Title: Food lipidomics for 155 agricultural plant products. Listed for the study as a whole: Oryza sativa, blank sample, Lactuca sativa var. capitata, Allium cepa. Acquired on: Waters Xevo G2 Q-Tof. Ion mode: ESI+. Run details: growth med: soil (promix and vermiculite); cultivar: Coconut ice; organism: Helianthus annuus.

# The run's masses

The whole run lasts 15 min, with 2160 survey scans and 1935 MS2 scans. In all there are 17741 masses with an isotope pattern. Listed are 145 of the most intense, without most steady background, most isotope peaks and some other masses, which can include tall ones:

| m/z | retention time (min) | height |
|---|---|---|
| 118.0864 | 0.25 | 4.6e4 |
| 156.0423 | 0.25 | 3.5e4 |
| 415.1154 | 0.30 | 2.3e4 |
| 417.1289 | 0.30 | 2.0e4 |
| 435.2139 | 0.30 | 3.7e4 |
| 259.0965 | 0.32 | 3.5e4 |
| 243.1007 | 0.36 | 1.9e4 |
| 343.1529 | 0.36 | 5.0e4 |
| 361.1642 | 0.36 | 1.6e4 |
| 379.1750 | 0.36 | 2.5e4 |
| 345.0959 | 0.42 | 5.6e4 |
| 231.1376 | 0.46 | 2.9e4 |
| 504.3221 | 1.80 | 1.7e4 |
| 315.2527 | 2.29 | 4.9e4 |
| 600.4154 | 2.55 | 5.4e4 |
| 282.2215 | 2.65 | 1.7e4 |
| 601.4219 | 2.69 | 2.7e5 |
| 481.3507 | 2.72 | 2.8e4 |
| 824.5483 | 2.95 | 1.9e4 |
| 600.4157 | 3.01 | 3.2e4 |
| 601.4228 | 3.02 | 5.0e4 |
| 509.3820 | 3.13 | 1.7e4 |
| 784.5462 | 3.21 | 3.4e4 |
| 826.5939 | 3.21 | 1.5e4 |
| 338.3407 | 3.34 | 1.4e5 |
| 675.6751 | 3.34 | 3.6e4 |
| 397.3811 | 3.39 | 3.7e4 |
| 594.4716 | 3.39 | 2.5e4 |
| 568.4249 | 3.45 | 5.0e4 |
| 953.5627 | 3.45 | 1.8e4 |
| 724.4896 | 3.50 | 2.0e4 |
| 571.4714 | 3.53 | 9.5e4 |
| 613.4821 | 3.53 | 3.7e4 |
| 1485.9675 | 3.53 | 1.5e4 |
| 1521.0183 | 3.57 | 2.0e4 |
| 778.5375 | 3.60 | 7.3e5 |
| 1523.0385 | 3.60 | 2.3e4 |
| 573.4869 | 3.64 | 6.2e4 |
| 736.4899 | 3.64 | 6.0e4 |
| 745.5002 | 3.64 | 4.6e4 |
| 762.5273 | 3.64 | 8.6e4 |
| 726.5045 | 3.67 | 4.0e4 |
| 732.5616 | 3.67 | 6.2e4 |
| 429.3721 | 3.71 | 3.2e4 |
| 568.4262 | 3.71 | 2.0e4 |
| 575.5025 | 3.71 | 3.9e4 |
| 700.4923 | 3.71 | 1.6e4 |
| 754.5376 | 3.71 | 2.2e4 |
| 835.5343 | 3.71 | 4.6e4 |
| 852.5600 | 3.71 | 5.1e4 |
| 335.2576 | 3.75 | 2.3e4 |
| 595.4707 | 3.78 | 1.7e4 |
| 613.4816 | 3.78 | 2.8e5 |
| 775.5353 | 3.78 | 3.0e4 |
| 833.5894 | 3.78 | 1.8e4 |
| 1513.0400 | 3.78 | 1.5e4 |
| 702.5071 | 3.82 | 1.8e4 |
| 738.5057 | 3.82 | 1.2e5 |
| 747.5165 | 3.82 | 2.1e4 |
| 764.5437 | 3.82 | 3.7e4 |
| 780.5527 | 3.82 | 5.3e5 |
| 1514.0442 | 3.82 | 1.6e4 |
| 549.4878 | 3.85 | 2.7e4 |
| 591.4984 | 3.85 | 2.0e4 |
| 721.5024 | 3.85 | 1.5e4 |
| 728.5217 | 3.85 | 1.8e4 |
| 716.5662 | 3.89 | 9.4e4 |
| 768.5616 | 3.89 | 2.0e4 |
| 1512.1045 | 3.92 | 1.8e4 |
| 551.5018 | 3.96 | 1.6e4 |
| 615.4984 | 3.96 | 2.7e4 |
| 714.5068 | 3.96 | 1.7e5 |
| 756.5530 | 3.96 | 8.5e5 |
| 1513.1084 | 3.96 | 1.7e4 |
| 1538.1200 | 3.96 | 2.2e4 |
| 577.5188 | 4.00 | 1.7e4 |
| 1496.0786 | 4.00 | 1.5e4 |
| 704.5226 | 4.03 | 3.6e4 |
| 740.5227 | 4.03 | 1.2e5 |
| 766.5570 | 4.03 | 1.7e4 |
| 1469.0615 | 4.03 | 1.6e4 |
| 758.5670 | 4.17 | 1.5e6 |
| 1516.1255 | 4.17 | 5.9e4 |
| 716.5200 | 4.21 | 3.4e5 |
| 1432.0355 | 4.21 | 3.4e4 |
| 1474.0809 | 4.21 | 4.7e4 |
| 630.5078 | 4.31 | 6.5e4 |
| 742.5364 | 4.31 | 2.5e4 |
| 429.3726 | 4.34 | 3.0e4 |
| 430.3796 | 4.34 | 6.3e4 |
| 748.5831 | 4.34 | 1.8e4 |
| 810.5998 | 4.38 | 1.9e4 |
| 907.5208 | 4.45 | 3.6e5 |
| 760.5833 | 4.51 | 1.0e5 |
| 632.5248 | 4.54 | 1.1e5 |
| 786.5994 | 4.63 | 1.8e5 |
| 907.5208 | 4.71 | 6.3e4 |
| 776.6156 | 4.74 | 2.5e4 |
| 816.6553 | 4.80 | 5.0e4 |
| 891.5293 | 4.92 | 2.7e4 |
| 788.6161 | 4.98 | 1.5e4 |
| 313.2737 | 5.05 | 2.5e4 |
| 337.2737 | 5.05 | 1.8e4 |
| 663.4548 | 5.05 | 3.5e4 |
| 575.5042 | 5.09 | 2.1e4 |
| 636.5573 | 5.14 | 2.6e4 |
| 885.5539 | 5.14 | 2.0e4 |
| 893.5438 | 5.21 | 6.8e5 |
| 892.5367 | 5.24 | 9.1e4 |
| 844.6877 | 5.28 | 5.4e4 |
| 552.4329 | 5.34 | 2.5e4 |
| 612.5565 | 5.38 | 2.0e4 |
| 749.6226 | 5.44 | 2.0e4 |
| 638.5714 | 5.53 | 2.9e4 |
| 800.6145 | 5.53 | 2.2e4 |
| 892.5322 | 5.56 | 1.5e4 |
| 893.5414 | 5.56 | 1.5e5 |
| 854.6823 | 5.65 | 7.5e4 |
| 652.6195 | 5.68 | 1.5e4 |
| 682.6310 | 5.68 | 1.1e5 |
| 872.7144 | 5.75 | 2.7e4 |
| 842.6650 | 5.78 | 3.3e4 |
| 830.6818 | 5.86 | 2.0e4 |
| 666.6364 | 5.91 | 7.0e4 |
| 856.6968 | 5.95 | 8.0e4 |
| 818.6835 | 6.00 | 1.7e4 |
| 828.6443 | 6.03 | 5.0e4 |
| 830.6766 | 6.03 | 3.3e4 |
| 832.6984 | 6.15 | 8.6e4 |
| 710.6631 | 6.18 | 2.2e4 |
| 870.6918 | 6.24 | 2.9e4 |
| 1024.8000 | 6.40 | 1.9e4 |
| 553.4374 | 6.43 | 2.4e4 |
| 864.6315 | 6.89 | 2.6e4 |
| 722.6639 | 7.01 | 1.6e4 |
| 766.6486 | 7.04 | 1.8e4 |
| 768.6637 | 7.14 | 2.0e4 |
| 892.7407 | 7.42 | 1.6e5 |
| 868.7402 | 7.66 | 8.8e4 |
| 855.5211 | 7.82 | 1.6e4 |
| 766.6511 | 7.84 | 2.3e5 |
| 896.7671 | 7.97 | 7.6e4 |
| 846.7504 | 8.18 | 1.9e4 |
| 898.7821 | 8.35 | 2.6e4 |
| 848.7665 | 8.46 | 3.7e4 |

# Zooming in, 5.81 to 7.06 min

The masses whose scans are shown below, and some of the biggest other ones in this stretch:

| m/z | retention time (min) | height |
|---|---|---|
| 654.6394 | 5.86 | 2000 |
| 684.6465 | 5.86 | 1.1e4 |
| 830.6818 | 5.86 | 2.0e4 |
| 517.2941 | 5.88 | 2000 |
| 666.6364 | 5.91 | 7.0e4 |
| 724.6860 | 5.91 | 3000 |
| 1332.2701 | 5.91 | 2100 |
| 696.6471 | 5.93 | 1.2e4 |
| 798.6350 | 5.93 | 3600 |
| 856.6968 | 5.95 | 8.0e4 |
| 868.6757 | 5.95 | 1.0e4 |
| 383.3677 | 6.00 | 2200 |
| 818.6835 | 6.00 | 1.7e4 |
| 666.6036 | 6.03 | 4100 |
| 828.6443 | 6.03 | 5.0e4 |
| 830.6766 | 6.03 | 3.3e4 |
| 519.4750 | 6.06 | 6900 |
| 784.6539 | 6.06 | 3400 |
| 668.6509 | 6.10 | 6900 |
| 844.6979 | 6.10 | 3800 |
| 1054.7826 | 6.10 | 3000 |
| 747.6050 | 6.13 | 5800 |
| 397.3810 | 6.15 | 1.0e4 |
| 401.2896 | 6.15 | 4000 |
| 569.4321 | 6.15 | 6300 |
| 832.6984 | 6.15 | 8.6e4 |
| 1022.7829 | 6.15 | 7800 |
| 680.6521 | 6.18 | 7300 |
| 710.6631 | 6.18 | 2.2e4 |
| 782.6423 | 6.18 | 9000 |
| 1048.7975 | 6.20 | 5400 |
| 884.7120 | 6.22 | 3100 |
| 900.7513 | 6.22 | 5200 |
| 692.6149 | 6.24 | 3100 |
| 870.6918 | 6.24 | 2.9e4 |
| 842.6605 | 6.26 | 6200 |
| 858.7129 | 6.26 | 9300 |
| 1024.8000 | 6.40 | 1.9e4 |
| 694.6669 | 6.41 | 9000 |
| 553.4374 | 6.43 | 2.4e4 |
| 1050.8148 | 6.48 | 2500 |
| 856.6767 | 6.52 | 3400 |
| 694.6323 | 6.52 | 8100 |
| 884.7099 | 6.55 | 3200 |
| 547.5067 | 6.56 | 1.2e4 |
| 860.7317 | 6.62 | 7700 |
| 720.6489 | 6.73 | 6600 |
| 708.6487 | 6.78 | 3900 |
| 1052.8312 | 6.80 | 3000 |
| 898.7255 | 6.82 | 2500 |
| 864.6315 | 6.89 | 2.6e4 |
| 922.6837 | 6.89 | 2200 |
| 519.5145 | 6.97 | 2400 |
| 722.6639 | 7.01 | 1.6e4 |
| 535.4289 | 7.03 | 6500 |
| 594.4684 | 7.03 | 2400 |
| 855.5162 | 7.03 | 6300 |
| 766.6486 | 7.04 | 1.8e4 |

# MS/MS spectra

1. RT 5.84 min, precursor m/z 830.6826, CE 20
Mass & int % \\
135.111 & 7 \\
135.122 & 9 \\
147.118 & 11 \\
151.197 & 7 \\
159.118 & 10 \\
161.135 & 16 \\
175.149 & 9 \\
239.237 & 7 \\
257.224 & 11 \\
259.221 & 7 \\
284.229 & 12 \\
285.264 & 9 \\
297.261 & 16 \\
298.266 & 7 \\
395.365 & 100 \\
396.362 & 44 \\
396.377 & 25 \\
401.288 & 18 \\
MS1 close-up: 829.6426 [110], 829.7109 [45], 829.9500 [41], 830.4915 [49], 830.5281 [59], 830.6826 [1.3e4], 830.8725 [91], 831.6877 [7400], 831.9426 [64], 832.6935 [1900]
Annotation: Best ion formula, uncertain: C51H92NO7+. Estimated probability 0.80. Class: Steroids and steroid derivatives.
Assigned peaks:
- 396.362 C28H46N+
- 395.365 C29H47+
- 297.261 C22H33+
- 257.224 C19H29+
- 239.237 C16H31O+
- 175.149 C13H19+
- 159.118 C12H15+
- 147.118 C11H15+

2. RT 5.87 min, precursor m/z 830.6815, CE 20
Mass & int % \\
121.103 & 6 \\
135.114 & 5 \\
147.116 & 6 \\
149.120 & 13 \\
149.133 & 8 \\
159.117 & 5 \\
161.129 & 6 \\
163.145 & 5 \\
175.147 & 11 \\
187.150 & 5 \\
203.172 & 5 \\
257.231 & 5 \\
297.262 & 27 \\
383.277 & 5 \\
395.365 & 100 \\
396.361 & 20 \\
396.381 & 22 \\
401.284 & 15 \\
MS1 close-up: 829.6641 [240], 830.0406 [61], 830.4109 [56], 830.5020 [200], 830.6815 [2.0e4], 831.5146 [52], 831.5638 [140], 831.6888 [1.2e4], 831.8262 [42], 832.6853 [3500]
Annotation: Best ion formula, uncertain: C51H92NO7+. Estimated probability 0.84. Class: Steroids and steroid derivatives.
Assigned peaks:
- 401.284 C29H37O+
- 396.381 C25H50NO2+
- 396.361 C28H46N+
- 395.365 C29H47+
- 187.150 C14H19+
- 175.147 C13H19+
- 159.117 C12H15+
- 149.133 C11H17+
- 147.116 C11H15+
- 121.103 C9H13+

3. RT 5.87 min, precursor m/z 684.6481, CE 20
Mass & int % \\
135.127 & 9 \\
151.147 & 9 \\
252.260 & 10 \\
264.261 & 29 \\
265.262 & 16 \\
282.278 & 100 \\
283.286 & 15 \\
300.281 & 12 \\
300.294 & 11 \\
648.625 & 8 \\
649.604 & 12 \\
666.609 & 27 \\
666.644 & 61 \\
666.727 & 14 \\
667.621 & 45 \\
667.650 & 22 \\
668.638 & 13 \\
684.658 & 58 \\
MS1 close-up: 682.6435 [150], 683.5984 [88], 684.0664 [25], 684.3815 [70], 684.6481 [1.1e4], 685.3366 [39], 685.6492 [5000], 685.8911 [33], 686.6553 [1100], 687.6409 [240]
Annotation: Tentatively the lipid Cer 42:0;O4 (C42H85NO5, [M+H]+). Estimated probability 0.56.
Assigned peaks:
- 684.658 precursor
- 667.621 C42H83O5+ (NH3 lost)
- 666.644 C42H84NO4+ (H2O lost)
- 648.625 C42H82NO3+ (2 H2O lost)
- 282.278 C18H36NO+
- 151.147 C11H19+

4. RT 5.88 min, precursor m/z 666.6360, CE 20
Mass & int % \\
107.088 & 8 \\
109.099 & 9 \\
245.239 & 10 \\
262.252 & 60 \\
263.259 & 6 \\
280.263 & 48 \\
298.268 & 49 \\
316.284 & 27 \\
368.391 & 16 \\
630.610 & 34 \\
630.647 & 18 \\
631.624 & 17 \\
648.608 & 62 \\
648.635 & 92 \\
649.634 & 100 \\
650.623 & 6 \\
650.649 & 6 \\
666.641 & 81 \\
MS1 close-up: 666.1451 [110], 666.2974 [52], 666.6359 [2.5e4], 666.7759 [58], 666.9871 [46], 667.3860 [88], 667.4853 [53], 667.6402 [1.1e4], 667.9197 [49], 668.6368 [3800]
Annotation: Tentatively the lipid Cer 42:1;O3 (C42H83NO4, [M+H]+). Estimated probability 0.55.
Assigned peaks:
- 666.641 precursor
- 648.635 C42H82NO3+ (H2O lost)
- 368.391 C24H50NO+
- 316.284 C18H38NO3+
- 280.263 C18H34NO+
- 262.252 C18H32N+

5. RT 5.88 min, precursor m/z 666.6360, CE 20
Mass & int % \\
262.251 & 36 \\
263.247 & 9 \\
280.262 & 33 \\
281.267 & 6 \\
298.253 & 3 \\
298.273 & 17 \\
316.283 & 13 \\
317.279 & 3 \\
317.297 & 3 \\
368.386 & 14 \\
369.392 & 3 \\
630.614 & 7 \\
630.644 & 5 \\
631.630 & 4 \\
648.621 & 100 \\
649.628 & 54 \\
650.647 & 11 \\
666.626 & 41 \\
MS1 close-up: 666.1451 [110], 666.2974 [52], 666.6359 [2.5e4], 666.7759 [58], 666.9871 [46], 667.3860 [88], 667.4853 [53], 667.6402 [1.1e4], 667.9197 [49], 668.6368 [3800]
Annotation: Ion formula C42H84NO4+; adduct and structure open.

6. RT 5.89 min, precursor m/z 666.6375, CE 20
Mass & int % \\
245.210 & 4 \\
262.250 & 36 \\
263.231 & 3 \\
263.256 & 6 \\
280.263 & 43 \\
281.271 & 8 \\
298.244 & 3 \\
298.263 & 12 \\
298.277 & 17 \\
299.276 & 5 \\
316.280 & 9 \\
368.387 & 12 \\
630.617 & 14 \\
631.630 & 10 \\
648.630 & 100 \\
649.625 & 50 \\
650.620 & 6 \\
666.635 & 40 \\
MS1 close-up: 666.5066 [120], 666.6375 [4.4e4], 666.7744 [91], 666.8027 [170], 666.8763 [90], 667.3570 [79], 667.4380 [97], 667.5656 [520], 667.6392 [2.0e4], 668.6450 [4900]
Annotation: Tentatively the lipid Cer 42:1;O3 (C42H83NO4, [M+H]+). Estimated probability 0.52.
Assigned peaks:
- 666.635 precursor
- 648.630 C42H82NO3+ (H2O lost)
- 630.617 C42H80NO2+ (2 H2O lost)
- 368.387 C24H50NO+
- 299.276 C22H35+
- 298.277 C18H36NO2+
- 280.263 C18H34NO+
- 262.250 C18H32N+
- 245.210 C14H29O3+

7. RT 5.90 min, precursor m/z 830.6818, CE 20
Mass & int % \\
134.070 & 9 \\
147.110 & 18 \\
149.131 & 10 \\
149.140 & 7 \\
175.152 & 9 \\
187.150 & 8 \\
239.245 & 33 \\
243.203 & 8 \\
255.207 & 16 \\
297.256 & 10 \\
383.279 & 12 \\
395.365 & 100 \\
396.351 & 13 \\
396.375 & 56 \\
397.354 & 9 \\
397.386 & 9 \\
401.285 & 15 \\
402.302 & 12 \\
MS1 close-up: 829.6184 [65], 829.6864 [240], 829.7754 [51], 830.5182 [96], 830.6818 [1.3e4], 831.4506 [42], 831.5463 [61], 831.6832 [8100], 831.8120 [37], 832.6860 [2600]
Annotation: [M+NH4]+ of C51H88O7; probably 16:0-Glc-Stigmasterol, CCCCCCCCCCCCCCCC(=O)OCC1OC(OC2CCC3(C)C(=CCC4C3CCC3(C)C(C(C)C=CC(CC)C(C)C)CCC43)C2)C(O)C(O)C1O or a near isomer. Estimated probability 0.74. Class: Steroids and steroid derivatives.
Chance of each structure for C51H88O7 [M+NH4]+:
- 16:0-Glc-Stigmasterol, CCCCCCCCCCCCCCCC(=O)OCC1OC(OC2CCC3(C)C(=CCC4C3CCC3(C)C(C(C)C=CC(CC)C(C)C)CCC43)C2)C(O)C(O)C1O, p=45%
- Isofucosterol 3-O-[6-O-Hexadecanoyl-b-glucopyranoside], CC=C(CCC(C)C1CCC2C3CC=C4CC(OC5OC(COC(=O)CCCCCCCCCCCCCCC)C(O)C(O)C5O)CCC4(C)C3CCC12C)C(C)C, p=17%
- C=C(C)C(CC)CCC(C)C1CCC2C3CC=C4CC(OC5OC(COC(=O)CCCCCCCCCCCCCCC)C(O)C(O)C5O)CCC4(C)C3CCC12C, p=6%
- cholesteryl 6-O-oleoyl-glucoside, CCCCCCCCC=CCCCCCCCC(=O)OCC1OC(OC2CCC3(C)C(=CCC4C3CCC3(C)C(C(C)CCCC(C)C)CCC43)C2)C(O)C(O)C1O, p=4%
- not listed, p=28%
Assigned peaks:
- 402.302 C25H40NO3+
- 401.285 C29H37O+
- 397.386 C29H49+
- 396.351 C24H46NO3+
- 395.365 C29H47+
- 383.279 C22H39O5+
- 297.256 C22H33+
- 187.150 C14H19+
- 149.131 C11H17+

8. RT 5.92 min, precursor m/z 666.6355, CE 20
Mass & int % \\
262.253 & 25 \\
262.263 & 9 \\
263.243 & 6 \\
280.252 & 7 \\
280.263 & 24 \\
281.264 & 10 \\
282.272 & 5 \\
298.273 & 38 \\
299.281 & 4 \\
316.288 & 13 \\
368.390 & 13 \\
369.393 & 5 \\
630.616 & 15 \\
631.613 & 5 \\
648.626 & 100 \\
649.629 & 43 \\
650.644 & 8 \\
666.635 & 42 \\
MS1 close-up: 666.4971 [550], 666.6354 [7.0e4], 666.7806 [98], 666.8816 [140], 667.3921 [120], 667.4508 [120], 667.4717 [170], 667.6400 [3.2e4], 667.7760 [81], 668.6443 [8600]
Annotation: Tentatively the lipid Cer 42:1;O3 (C42H83NO4, [M+H]+). Estimated probability 0.52.
Assigned peaks:
- 666.635 precursor
- 648.626 C42H82NO3+ (H2O lost)
- 630.616 C42H80NO2+ (2 H2O lost)
- 368.390 C24H50NO+
- 316.288 C18H38NO3+
- 298.273 C18H36NO2+
- 280.263 C18H34NO+
- 262.253 C18H32N+

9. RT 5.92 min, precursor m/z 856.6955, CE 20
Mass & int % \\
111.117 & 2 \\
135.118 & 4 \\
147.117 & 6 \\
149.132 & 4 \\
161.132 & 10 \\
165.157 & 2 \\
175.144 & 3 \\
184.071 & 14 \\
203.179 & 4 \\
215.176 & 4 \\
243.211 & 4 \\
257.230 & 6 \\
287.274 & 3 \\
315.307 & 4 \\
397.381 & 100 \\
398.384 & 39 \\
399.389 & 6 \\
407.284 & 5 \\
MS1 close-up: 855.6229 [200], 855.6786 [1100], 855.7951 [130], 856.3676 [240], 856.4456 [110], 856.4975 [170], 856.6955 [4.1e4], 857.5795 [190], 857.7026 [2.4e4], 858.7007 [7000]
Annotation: Ion C53H94NO7+, likely [M+NH4]+ of C53H90O7; structure open. Estimated probability 0.97. Class: Steroids and steroid derivatives.
Chance of each structure for C53H90O7 [M+NH4]+:
- CCCCCCC=CCC=CCCCCCCC(=O)OCC1OC(OC2CCC3(C)C(=CCC4C3CCC3(C)C(C(C)CCC(CC)C(C)C)CCC43)C2)C(O)C(O)C1O, p=27%
- CCCCCC=CCC=CCCCCCCCC(=O)OC1C(O)C(CO)OC(OC2CCC3(C)C(=CCC4C3CCC3(C)C(C(C)CCC(CC)C(C)C)CCC43)C2)C1O, p=13%
- CCCCCCC=CCC=CCCCCCCCC(=O)OCC1OC(OC2CCC3(C)C(=CCC4C3CCC3(C)C(C(C)CCC(C)C(C)C)CCC43)C2)C(O)C(O)C1O, p=5%
- not listed, p=55%
Assigned peaks:
- 397.381 C29H49+
- 243.211 C18H27+
- 203.179 C15H23+
- 161.132 C12H17+
- 147.117 C11H15+

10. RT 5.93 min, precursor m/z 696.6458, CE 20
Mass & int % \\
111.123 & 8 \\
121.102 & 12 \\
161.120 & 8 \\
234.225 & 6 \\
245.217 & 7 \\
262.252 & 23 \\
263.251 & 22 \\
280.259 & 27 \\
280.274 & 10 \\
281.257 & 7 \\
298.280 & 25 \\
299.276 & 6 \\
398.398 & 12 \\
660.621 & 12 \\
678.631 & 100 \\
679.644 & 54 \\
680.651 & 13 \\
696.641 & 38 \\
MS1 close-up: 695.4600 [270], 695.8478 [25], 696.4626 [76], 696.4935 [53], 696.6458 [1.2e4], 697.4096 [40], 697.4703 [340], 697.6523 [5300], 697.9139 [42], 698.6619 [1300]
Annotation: Best ion formula, uncertain: C43H86NO5+.

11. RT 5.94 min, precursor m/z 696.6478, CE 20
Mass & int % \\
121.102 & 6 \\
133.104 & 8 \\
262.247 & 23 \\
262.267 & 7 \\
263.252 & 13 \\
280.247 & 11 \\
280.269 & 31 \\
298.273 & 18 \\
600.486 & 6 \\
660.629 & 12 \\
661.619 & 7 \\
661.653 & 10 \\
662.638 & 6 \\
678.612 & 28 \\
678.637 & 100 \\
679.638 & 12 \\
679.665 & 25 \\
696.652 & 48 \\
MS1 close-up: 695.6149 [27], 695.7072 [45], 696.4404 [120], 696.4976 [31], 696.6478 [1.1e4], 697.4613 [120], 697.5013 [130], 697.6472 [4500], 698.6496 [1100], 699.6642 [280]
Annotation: Tentatively the lipid Cer 43:1;O4 (C43H85NO5, [M+H]+). Estimated probability 0.58.
Assigned peaks:
- 696.652 precursor
- 678.637 C43H84NO4+ (H2O lost)
- 661.619 C43H81O4+ (H2O + NH3 lost)
- 660.629 C43H82NO3+ (2 H2O lost)
- 298.273 C18H36NO2+
- 121.102 C9H13+

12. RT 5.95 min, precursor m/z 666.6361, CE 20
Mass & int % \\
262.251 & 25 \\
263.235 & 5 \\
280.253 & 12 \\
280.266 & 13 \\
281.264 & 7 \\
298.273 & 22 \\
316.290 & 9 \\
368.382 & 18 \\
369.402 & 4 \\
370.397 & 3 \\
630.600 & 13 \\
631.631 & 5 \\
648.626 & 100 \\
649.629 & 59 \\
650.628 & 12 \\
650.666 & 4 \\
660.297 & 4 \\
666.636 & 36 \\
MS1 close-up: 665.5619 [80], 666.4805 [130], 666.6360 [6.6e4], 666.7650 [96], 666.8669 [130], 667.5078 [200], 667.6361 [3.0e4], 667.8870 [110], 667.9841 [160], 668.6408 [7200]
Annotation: Tentatively the lipid Cer 42:1;O3 (C42H83NO4, [M+H]+). Estimated probability 0.52.
Assigned peaks:
- 666.636 precursor
- 648.626 C42H82NO3+ (H2O lost)
- 298.273 C18H36NO2+
- 280.266 C18H34NO+
- 263.235 C18H31O+
- 262.251 C18H32N+

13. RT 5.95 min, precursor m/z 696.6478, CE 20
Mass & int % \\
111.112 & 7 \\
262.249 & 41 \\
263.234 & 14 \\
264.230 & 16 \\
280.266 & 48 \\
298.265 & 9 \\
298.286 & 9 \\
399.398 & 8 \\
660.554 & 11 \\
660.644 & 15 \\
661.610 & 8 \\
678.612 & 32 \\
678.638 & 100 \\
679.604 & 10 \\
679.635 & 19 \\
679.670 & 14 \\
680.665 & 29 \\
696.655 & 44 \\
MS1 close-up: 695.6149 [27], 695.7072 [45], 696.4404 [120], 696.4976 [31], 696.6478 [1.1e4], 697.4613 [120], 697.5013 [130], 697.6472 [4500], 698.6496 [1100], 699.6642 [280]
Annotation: Best ion formula, uncertain: C43H86NO5+. Estimated probability 0.78.
Assigned peaks:
- 696.655 precursor
- 678.638 C43H84NO4+ (H2O lost)
- 661.610 C43H81O4+ (H2O + NH3 lost)
- 280.266 C18H34NO+
- 264.230 C17H30NO+
- 263.234 C18H31O+

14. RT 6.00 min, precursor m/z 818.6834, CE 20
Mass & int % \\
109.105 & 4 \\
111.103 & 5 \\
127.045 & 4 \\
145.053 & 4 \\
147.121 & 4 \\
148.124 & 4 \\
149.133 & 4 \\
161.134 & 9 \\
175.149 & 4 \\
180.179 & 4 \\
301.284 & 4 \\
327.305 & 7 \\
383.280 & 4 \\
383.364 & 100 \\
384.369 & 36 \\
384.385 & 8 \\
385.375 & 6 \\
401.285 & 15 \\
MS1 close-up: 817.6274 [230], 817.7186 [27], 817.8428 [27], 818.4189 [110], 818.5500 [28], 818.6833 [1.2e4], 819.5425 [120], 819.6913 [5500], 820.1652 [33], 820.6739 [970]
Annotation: Tentatively CCCCCCCCCCCCCCCC(=O)OCC1OC(OC2CCC3(C)C(=CCC4C3CCC3(C)C(C(C)CCC(C)C(C)C)CCC43)C2)C(O)C(O)C1O or a related isomer (C50H88O7, [M+NH4]+). Estimated probability 0.53. Class: Steroids and steroid derivatives.
Assigned peaks:
- 384.385 C24H50NO2+
- 383.364 C28H47+
- 327.305 C24H39+
- 161.134 C12H17+

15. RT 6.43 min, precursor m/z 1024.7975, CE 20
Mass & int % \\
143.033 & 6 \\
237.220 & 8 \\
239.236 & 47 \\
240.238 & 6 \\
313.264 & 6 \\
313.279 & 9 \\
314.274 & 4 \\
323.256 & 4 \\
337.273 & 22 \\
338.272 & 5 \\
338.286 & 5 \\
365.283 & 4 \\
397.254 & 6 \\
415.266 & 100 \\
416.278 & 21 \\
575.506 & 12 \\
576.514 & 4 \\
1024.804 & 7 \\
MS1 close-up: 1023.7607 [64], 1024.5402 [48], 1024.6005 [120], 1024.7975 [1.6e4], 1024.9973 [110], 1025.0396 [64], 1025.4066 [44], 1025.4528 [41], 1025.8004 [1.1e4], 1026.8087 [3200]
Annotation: Ion formula C59H110NO12+; adduct and structure open. Estimated probability 0.96. Class: Organooxygen compounds.
Assigned peaks:
- 1024.804 precursor
- 576.514 C33H70NO6+
- 575.506 C37H67O4+
- 416.278 C25H38NO4+
- 397.254 C29H33O+
- 365.283 C26H37O+
- 338.286 C24H36N+
- 338.272 C20H36NO3+
- 337.273 C21H37O3+
- 323.256 C20H35O3+
- 239.236 C16H31O+
- 237.220 C16H29O+
- 143.033 C6H7O4+

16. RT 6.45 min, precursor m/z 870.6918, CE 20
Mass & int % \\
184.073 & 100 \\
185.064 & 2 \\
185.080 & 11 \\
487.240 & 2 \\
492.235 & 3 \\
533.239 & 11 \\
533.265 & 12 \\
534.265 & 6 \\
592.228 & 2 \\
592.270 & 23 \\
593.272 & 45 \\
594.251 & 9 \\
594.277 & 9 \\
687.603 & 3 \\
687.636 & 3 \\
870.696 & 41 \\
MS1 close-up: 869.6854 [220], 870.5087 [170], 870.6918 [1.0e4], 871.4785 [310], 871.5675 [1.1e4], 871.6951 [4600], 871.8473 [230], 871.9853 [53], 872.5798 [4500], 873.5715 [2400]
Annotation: [M+H]+ of PC 42:2, C50H96NO8P (rule-based lipid annotation).
Assigned peaks:
- 870.696 precursor
- 185.080 C9H13O4+
- 184.073 C5H15NO4P+

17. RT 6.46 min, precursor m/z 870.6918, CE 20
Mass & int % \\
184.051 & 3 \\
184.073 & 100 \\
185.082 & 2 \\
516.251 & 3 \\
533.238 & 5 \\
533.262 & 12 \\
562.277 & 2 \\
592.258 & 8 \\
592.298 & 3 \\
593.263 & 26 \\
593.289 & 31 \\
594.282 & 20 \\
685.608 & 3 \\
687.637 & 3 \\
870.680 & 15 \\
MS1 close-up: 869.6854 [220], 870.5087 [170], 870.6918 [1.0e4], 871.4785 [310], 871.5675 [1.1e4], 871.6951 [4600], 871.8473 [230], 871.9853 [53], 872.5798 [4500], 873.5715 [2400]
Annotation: [M+H]+ of PC 42:2, C50H96NO8P (rule-based lipid annotation). Only the total of carbons and double bonds is known.
Assigned peaks:
- 184.073 C5H15NO4P+

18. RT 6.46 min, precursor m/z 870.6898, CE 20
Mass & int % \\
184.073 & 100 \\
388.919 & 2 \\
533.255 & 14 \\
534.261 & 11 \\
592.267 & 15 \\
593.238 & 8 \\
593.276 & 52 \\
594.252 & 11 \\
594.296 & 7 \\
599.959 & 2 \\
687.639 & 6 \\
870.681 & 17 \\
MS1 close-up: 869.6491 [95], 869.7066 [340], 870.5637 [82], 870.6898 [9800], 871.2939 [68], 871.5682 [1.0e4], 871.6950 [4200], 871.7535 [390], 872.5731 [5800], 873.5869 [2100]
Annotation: [M+H]+ of PC 42:2, C50H96NO8P (rule-based lipid annotation). Only the total of carbons and double bonds is known.
Assigned peaks:
- 184.073 C5H15NO4P+

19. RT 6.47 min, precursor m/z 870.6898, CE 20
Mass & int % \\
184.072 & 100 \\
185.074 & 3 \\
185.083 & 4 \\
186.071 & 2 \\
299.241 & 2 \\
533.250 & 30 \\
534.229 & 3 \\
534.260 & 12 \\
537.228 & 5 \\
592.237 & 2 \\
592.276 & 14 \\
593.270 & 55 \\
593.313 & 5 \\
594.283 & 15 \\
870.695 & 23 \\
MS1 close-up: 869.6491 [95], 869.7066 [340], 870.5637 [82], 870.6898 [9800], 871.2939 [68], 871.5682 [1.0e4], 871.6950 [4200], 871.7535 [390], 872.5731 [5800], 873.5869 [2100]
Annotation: Lipid: PC 42:2 (C50H96NO8P, [M+H]+). Sum composition; the individual chains are not resolved.
Assigned peaks:
- 870.695 precursor
- 184.072 C5H15NO4P+

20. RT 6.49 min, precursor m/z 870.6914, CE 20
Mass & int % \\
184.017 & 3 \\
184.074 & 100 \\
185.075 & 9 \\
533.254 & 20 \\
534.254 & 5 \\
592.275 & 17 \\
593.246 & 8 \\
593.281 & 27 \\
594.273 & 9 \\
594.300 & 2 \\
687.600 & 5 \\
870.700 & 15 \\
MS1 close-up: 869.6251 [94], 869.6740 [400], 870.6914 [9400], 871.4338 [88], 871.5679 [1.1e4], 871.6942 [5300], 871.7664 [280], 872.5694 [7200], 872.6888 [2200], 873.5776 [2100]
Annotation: PC 42:2, C50H96NO8P, [M+H]+; phosphatidylcholine by its class-specific fragments.

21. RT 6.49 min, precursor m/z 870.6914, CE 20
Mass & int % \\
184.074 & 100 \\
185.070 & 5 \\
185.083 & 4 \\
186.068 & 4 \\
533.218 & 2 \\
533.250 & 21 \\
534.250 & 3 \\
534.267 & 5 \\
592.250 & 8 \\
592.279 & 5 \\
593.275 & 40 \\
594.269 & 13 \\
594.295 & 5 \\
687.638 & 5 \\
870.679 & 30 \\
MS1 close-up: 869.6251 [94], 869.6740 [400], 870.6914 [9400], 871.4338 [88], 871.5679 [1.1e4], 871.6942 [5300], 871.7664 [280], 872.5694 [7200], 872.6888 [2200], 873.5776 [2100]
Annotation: Fragments are those of a phosphatidylcholine. Mass fits PC 42:2, C50H96NO8P, as [M+H]+.

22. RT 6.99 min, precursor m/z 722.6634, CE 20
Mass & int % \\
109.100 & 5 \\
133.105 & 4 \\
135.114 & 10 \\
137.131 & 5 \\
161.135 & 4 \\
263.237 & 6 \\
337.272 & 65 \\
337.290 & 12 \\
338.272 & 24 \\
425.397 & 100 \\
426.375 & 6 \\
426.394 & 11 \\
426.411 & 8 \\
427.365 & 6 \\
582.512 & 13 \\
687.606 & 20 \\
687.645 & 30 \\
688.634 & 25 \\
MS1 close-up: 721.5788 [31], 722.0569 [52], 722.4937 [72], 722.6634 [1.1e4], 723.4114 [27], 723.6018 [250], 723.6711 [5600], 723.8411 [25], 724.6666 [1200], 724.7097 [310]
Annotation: Ion formula C45H88NO5+; adduct and structure open. Estimated probability 0.99. Class: Glycerolipids.
Assigned peaks:
- 582.512 C35H68NO5+ (C10H20 lost)
- 426.394 C26H52NO3+
- 425.397 C27H53O3+
- 338.272 C20H36NO3+
- 337.290 C25H37+
- 337.272 C21H37O3+
- 263.237 C18H31O+
- 137.131 C10H17+
- 109.100 C8H13+

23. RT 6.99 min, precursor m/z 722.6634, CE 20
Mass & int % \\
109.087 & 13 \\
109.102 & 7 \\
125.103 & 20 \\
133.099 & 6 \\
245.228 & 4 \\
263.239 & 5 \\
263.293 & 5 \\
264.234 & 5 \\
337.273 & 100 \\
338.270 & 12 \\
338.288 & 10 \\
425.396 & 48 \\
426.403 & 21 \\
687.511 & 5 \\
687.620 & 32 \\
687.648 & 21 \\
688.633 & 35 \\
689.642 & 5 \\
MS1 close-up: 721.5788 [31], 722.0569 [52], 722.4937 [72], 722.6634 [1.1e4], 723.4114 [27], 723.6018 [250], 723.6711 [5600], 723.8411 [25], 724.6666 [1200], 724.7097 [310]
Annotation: Ion formula C45H88NO5+; adduct and structure open. Estimated probability 0.97. Class: Glycerolipids.
Assigned peaks:
- 425.396 C27H53O3+
- 338.270 C20H36NO3+
- 337.273 C21H37O3+
- 264.234 C17H30NO+
- 263.239 C18H31O+
- 133.099 C10H13+
- 109.102 C8H13+

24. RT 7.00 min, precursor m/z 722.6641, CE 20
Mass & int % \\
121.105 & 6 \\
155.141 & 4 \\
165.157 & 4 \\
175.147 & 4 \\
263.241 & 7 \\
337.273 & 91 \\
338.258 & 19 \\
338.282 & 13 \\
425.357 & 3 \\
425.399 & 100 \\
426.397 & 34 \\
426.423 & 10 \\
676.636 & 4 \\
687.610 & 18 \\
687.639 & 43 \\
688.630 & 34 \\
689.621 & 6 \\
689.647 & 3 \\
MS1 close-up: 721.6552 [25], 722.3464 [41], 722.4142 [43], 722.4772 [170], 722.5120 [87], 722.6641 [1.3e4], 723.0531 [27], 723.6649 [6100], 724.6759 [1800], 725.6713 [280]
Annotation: Ion formula C45H88NO5+; adduct and structure open. Estimated probability 1.00. Class: Glycerolipids.
Assigned peaks:
- 688.630 C44H82NO4+
- 426.397 C26H52NO3+
- 425.399 C27H53O3+
- 337.273 C21H37O3+
- 175.147 C13H19+

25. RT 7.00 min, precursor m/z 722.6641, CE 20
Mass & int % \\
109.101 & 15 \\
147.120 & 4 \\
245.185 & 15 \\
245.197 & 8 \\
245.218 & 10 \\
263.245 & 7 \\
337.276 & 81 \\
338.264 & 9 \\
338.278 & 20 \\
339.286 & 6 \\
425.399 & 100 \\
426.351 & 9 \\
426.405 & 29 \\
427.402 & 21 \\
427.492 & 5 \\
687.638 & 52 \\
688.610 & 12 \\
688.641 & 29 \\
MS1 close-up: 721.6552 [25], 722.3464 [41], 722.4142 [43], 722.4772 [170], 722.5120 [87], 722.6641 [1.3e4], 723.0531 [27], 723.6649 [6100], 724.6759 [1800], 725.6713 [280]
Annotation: Ion formula C45H88NO5+; adduct and structure open. Estimated probability 1.00. Class: Glycerolipids.
Assigned peaks:
- 425.399 C27H53O3+
- 339.286 C21H39O3+
- 109.101 C8H13+

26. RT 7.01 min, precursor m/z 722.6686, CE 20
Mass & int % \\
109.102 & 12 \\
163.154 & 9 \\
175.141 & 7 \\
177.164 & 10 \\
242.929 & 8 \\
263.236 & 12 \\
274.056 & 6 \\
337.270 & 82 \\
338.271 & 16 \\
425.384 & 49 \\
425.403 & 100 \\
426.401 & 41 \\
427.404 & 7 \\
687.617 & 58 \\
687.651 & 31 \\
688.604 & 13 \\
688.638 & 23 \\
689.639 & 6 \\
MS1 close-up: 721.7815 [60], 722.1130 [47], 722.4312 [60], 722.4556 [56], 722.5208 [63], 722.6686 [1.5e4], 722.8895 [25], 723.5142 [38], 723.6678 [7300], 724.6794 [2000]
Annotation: Ion formula C45H88NO5+; adduct and structure open. Estimated probability 1.00. Class: Glycerolipids.
Assigned peaks:
- 425.403 C27H53O3+
- 337.270 C21H37O3+
- 263.236 C18H31O+
- 177.164 C13H21+
- 109.102 C8H13+

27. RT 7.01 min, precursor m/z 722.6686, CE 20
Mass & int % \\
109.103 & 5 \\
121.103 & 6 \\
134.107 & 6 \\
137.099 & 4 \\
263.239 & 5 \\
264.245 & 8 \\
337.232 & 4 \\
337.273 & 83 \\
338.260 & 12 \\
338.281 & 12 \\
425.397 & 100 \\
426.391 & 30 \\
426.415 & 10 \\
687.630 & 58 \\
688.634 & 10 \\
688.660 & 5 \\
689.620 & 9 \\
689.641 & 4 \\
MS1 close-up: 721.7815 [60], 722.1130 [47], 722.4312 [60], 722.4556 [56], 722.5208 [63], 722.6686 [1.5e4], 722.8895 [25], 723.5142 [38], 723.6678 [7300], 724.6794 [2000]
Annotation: Ion formula C45H88NO5+; adduct and structure open. Estimated probability 1.00. Class: Glycerolipids.
Assigned peaks:
- 687.630 C45H83O4+ (H2O + NH3 lost)
- 426.391 C26H52NO3+
- 425.397 C27H53O3+
- 337.273 C21H37O3+
- 263.239 C18H31O+
- 121.103 C9H13+
- 109.103 C8H13+

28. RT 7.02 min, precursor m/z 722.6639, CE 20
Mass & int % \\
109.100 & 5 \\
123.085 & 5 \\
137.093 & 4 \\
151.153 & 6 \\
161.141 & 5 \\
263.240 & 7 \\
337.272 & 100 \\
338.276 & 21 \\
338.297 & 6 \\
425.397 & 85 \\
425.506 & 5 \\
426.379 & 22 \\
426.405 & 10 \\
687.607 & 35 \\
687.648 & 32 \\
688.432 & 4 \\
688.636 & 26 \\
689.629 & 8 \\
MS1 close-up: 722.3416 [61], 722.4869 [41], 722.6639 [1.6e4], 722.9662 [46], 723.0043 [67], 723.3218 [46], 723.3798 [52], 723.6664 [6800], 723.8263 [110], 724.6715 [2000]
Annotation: Ion formula C45H88NO5+; adduct and structure open. Estimated probability 0.99. Class: Glycerolipids.
Assigned peaks:
- 425.397 C27H53O3+
- 337.272 C21H37O3+
- 263.240 C18H31O+
- 109.100 C8H13+

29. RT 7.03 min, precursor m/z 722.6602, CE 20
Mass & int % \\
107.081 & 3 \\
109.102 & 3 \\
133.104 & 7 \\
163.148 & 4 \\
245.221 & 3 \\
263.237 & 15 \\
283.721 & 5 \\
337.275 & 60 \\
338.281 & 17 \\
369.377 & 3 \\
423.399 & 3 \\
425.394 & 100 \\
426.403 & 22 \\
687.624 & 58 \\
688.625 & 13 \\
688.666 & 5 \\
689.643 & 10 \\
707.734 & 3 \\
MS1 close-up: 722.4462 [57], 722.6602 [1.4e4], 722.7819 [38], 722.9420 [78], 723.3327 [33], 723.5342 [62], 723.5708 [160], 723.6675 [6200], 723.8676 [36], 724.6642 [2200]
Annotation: diacylglycerol; DG 18:2_24:0; C45H84O5; [M+NH4]+.
Assigned peaks:
- 687.624 C45H83O4+ (H2O + NH3 lost)
- 337.275 C21H37O3+
- 263.237 C18H31O+
- 163.148 C12H19+

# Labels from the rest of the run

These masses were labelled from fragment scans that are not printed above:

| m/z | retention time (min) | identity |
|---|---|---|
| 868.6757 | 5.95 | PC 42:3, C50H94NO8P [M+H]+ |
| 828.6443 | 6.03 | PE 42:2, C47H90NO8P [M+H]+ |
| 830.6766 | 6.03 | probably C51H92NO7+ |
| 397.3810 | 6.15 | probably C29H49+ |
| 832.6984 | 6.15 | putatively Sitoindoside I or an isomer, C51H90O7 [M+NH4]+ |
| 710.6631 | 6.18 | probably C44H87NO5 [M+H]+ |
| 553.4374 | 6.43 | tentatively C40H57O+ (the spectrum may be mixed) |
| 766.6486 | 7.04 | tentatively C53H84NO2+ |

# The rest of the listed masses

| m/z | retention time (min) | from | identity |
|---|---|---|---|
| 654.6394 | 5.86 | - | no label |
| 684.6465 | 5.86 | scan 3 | tentatively Cer 42:0;O4, C42H85NO5 [M+H]+ |
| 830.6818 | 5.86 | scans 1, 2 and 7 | likely 16:0-Glc-Stigmasterol or an isomer, C51H88O7 [M+NH4]+ |
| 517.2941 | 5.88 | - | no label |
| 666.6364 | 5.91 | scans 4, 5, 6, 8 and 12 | tentatively Cer 42:1;O3, C42H83NO4 [M+H]+ |
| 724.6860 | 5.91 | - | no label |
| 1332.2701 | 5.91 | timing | probably [2M+H]+ of the molecule that gives 666.6364 (tentatively Cer 42:1;O3) |
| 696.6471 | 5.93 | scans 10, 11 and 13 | tentatively Cer 43:1;O4, C43H85NO5 [M+H]+ |
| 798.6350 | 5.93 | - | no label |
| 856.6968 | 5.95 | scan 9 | probably C53H90O7 [M+NH4]+ |
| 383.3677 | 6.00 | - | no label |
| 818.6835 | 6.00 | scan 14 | tentatively CCCCCCCCCCCCCCCC(=O)OCC1OC(OC2CCC3(C)C(=CCC4C3CCC3(C)C(C(C)CCC(C)C(C)C)CCC43)C2)C(O)C(O)C1O or an isomer, C50H88O7 [M+NH4]+ |
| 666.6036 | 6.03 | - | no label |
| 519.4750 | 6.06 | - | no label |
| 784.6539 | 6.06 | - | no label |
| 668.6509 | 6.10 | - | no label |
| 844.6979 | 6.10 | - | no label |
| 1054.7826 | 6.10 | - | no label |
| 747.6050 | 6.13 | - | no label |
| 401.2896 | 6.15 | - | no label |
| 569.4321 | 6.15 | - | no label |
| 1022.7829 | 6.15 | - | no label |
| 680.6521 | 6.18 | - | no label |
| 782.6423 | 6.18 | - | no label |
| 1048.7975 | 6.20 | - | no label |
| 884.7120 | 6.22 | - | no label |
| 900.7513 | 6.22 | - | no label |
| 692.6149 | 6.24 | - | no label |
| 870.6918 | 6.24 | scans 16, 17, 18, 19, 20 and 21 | PC 42:2, C50H96NO8P [M+H]+ |
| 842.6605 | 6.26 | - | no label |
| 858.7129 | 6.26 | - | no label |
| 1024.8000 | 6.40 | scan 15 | C59H110NO12+ |
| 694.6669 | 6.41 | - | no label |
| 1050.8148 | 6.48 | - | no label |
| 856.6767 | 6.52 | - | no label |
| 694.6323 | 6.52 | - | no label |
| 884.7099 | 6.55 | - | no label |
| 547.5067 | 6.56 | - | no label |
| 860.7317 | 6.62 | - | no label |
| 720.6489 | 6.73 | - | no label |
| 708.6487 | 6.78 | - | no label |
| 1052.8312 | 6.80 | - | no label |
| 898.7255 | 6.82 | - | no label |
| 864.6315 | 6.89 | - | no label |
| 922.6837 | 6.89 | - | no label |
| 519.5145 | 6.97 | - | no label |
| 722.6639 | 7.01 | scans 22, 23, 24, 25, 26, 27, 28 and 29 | DG 18:2_24:0, C45H84O5 [M+NH4]+ |
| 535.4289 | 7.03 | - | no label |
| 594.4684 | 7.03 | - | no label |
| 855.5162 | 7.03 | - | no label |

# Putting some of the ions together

- At 5.91 min, 2 masses probably come from one molecule, tentatively Cer 42:1;O3 (C42H83NO4): 666.6364 [M+H]+ and 1332.2701 [2M+H]+.